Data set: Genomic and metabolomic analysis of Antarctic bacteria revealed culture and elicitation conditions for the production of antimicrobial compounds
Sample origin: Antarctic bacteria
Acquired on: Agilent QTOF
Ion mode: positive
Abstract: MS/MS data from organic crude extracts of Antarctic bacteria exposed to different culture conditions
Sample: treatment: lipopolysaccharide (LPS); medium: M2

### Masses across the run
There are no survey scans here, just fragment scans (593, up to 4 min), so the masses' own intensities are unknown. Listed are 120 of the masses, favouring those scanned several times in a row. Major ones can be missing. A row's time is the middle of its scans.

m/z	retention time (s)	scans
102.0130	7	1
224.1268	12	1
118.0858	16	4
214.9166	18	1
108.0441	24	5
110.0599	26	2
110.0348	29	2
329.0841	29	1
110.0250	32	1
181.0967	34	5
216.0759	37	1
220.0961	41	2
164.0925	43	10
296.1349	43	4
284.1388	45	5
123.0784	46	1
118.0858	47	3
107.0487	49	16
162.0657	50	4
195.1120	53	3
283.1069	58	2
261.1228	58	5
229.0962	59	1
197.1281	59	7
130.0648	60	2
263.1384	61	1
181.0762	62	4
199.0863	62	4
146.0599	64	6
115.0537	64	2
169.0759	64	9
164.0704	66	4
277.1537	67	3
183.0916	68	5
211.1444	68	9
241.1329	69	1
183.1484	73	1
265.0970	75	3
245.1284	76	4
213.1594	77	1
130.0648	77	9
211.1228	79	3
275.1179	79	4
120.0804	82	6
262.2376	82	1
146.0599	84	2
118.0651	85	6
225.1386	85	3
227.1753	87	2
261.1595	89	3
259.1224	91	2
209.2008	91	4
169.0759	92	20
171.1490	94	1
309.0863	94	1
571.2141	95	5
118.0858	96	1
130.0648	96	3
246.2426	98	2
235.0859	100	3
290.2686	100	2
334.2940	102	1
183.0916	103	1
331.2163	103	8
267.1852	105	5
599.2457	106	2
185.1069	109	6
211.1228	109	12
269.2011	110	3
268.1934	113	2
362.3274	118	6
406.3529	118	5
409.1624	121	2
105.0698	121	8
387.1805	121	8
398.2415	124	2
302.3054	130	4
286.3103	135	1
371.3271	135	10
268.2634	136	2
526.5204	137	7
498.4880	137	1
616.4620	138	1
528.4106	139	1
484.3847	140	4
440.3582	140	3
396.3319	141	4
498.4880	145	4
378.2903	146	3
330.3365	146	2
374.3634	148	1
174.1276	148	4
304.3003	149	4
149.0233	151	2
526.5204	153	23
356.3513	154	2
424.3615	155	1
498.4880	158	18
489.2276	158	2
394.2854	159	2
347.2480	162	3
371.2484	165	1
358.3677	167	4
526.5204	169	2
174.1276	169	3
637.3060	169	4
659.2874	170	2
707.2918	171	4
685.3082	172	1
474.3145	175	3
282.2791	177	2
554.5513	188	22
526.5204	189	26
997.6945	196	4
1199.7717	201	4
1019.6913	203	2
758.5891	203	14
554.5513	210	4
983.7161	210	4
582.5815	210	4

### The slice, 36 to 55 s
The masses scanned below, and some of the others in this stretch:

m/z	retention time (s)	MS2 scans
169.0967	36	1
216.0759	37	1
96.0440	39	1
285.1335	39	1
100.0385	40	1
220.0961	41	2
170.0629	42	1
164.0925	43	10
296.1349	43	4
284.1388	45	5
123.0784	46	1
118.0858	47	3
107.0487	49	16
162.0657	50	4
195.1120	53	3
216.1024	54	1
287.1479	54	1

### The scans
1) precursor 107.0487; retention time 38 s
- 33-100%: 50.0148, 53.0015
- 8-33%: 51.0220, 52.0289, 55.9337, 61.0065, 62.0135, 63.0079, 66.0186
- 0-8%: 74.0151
Ion formula C7H7O+; adduct and structure open. Confidence 0.99.
Fragment ions: 53.0015 C3HO+ loss of C4H6; 51.0220 C4H3+ loss of C3H4O

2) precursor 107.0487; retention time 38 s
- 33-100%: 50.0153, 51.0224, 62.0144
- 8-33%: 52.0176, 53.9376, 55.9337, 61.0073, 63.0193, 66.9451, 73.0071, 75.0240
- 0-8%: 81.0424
Ion formula C7H7O+; adduct and structure open. Confidence 0.99.
Fragment ions: 51.0224 C4H3+ loss of C3H4O

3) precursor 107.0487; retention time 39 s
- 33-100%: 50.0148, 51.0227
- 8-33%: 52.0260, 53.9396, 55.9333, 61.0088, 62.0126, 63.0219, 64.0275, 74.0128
Ion formula C7H7O+; adduct and structure open. A better scan would help confirm this. Confidence 0.94.
Fragment ions: 63.0219 C5H3+ loss of C2H4O; 51.0227 C4H3+ loss of C3H4O

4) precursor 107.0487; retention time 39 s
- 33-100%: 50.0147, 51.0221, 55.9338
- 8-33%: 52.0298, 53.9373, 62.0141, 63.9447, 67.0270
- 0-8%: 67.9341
Ion formula C7H7O+; adduct and structure open. Confidence 0.99.
Fragment ions: 51.0221 C4H3+ loss of C3H4O

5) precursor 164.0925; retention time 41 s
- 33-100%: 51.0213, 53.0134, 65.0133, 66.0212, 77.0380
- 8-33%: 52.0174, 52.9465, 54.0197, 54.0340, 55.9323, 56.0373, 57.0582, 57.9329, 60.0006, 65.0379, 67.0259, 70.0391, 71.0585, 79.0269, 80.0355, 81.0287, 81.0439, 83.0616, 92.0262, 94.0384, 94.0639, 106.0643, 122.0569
Ion formula probably C7H10N5+. Confidence 0.61.
Fragment ions: 94.0384 C4H4N3+ loss of C3H6N2; 83.0616 C4H7N2+ loss of C3H3N3; 81.0439 C4H5N2+ loss of C3H5N3; 65.0133 C3HN2+ loss of C4H9N3; 54.0340 C3H4N+; 53.0134 C2HN2+; 52.0174 C3H2N+; 51.0213 C4H3+

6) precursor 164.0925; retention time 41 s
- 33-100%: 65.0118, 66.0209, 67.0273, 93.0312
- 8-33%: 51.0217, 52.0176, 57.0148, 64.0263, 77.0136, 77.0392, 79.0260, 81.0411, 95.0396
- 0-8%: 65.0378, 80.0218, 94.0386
Ion formula C7H10N5+; adduct and structure open. Confidence 1.00.
Fragment ions: 94.0386 C4H4N3+ loss of C3H6N2; 77.0136 C4HN2+ loss of C3H9N3; 65.0118 C3HN2+ loss of C4H9N3; 52.0176 C3H2N+; 51.0217 C4H3+

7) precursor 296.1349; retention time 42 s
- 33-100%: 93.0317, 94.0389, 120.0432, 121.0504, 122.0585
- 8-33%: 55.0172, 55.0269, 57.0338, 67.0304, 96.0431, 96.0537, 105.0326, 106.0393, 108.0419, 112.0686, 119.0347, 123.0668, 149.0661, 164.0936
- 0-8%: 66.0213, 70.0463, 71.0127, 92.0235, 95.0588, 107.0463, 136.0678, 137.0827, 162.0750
Likely N6,N6-Dimethyladenosine, CN(C)c1ncnc2c1ncn2C1OC(CO)C(O)C1O (C12H17N5O4, [M+H]+). A better scan would help confirm this. Confidence 0.73.
Fragment ions: 162.0750 C6H12NO4+; 137.0827 C6H9N4+; 123.0668 C5H7N4+; 120.0432 C7H6NO+; 107.0463 C2H7N2O3+; 106.0393 C5H4N3+; 105.0326 C7H5O+; 96.0537 C4H6N3+; 96.0431 C5H6NO+; 95.0588 C5H7N2+; 94.0389 C4H4N3+; 92.0235 C4H2N3+; 71.0127 C3H3O2+; 67.0304 C3H3N2+; 57.0338 C3H5O+; 55.0172 C3H3O+
Candidates for C12H17N5O4 [M+H]+, with the chance of each: 0.73 N6,N6-Dimethyladenosine, CN(C)c1ncnc2c1ncn2C1OC(CO)C(O)C1O; 0.04 CN(C)c1ncnc2c1cnn2C1OC(CO)C(O)C1O; 0.23 other

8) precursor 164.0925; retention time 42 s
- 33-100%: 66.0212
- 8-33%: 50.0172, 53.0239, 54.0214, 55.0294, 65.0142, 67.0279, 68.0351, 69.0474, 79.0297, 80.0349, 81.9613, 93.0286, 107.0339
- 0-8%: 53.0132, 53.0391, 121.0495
Tentatively 6-dimethylaminopurine, CN(C)c1ncnc2nc[nH]c12 (C7H9N5, [M+H]+). Confidence 0.67.
Fragment ions: 121.0495 C5H5N4+ loss of C2H5N; 107.0339 C4H3N4+ loss of C3H7N; 79.0297 C4H3N2+ loss of C3H7N3; 67.0279 C3H3N2+ loss of C4H7N3; 65.0142 C3HN2+ loss of C4H9N3; 55.0294 C2H3N2+; 53.0391 C4H5+; 53.0132 C2HN2+
Candidates for C7H9N5 [M+H]+, with the chance of each: 0.67 6-dimethylaminopurine, CN(C)c1ncnc2nc[nH]c12; 0.33 other

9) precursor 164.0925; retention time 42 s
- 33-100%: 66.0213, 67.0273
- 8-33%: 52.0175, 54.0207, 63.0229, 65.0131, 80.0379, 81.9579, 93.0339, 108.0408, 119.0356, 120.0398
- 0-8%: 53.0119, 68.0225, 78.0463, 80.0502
Ion formula C7H10N5+; adduct and structure open. Confidence 1.00.
Fragment ions: 119.0356 C5H3N4+ loss of C2H7N; 80.0502 C5H6N+ loss of C2H4N4; 67.0273 C3H3N2+ loss of C4H7N3; 65.0131 C3HN2+ loss of C4H9N3; 53.0119 C2HN2+; 52.0175 C3H2N+

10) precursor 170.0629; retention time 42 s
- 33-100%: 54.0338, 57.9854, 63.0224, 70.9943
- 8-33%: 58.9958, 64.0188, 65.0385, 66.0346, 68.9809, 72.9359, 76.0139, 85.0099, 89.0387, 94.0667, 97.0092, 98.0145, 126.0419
Ion formula C8H12NOS+; adduct and structure open. A better scan would help confirm this. Confidence 0.93.
Fragment ions: 97.0092 C5H5S+ loss of C3H7NO; 89.0387 C7H5+; 85.0099 C4H5S+ loss of C4H7NO; 70.9943 C3H3S+ loss of C5H9NO; 66.0346 C4H4N+; 65.0385 C5H5+; 64.0188 C4H2N+; 63.0224 C5H3+; 58.9958 C2H3S+; 54.0338 C3H4N+

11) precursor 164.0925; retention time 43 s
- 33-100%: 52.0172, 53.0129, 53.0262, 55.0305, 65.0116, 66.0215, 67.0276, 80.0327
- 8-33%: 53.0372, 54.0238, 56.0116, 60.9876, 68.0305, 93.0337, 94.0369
Ion formula C7H10N5+; adduct and structure open. Confidence 1.00.
Fragment ions: 67.0276 C3H3N2+ loss of C4H7N3; 65.0116 C3HN2+ loss of C4H9N3; 55.0305 C2H3N2+; 53.0372 C4H5+; 53.0129 C2HN2+; 52.0172 C3H2N+

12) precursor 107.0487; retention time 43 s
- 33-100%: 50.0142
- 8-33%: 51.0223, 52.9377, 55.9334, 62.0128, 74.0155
Ion formula C7H7O+; adduct and structure open. Confidence 0.99.
Fragment ions: 51.0223 C4H3+ loss of C3H4O

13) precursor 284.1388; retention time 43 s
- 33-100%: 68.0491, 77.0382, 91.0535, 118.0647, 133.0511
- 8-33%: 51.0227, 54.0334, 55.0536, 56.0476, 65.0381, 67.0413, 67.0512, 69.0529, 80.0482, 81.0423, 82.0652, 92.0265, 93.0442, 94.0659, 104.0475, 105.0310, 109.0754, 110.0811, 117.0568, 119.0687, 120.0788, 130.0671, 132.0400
C16H18N3O2+; most likely C16H17N3O2 as [M+H]+. No structure assigned. Confidence 0.78.
Fragment ions: 120.0788 C8H10N+; 118.0647 C8H8N+; 109.0754 C6H9N2+; 104.0475 C7H6N+; 94.0659 C6H8N+; 93.0442 C5H5N2+; 91.0535 C7H7+; 82.0652 C5H8N+; 80.0482 C5H6N+; 77.0382 C6H5+; 68.0491 C4H6N+; 65.0381 C5H5+; 55.0536 C4H7+; 54.0334 C3H4N+; 51.0227 C4H3+

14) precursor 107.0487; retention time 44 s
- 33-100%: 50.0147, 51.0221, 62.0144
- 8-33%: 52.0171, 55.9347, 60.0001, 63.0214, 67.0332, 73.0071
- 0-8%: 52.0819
Ion formula C7H7O+; adduct and structure open. Confidence 0.99.
Fragment ions: 63.0214 C5H3+ loss of C2H4O; 51.0221 C4H3+ loss of C3H4O

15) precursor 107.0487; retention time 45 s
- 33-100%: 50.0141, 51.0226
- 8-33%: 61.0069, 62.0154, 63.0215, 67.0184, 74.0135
Ion formula C7H7O+; adduct and structure open. Confidence 0.99.
Fragment ions: 67.0184 C4H3O+ loss of C3H4; 63.0215 C5H3+ loss of C2H4O; 51.0226 C4H3+ loss of C3H4O

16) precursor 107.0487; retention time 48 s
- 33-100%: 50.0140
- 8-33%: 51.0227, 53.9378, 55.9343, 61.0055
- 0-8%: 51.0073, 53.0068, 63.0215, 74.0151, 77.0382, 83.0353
Ion formula C7H7O+; adduct and structure open. Confidence 0.99.
Fragment ions: 77.0382 C6H5+ loss of CH2O; 63.0215 C5H3+ loss of C2H4O; 51.0227 C4H3+ loss of C3H4O

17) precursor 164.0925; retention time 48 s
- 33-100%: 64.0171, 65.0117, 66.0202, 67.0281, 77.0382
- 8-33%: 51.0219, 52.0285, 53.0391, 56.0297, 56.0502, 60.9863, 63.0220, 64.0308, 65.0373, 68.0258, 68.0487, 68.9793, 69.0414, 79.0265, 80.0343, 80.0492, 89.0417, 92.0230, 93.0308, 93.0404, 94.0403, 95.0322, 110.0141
C7H10N5+; most likely C7H9N5 as [M+H]+. No structure assigned. Confidence 0.87.
Fragment ions: 94.0403 C4H4N3+ loss of C3H6N2; 92.0230 C4H2N3+ loss of C3H8N2; 80.0492 C5H6N+ loss of C2H4N4; 68.0487 C4H6N+ loss of C3H4N4; 67.0281 C3H3N2+ loss of C4H7N3; 65.0117 C3HN2+ loss of C4H9N3; 64.0171 C4H2N+; 56.0502 C3H6N+; 53.0391 C4H5+; 51.0219 C4H3+
Candidates, with the chance of each: 0.19 6-dimethylaminopurine, CN(C)c1ncnc2nc[nH]c12 as [M+H]+; 0.03 3,9-dimethyladenine, Cn1cnc2c(N)nc[n+](C)c21 as [M]+; 0.78 other

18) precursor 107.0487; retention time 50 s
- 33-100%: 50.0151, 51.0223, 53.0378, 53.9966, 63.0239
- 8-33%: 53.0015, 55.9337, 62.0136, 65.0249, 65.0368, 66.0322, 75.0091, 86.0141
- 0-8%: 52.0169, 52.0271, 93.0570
Ion formula C7H7O+; adduct and structure open. Confidence 0.99.
Fragment ions: 65.0368 C5H5+ loss of C2H2O; 63.0239 C5H3+ loss of C2H4O; 53.0378 C4H5+ loss of C3H2O; 53.0015 C3HO+ loss of C4H6; 51.0223 C4H3+ loss of C3H4O

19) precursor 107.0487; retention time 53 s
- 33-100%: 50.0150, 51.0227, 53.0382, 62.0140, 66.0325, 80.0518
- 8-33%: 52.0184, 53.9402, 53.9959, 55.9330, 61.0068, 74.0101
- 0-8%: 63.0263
Ion formula C7H7O+; adduct and structure open. Confidence 0.98.
Fragment ions: 53.0382 C4H5+ loss of C3H2O; 51.0227 C4H3+ loss of C3H4O

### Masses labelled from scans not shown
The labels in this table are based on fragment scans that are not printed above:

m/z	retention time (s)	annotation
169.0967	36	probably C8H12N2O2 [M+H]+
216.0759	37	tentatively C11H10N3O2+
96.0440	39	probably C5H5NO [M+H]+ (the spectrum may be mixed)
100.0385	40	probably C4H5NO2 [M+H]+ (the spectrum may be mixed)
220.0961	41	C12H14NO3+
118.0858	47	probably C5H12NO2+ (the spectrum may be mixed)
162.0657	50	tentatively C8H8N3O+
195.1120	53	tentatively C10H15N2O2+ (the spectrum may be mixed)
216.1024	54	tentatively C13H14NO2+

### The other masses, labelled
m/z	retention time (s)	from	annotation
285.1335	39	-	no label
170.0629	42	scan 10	probably C8H12NOS+
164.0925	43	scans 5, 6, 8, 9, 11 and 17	tentatively 6-dimethylaminopurine, C7H9N5 [M+H]+
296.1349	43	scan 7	likely N6,N6-Dimethyladenosine, C12H17N5O4 [M+H]+
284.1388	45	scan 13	probably C16H17N3O2 [M+H]+
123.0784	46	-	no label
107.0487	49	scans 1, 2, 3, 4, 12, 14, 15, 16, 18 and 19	C7H7O+
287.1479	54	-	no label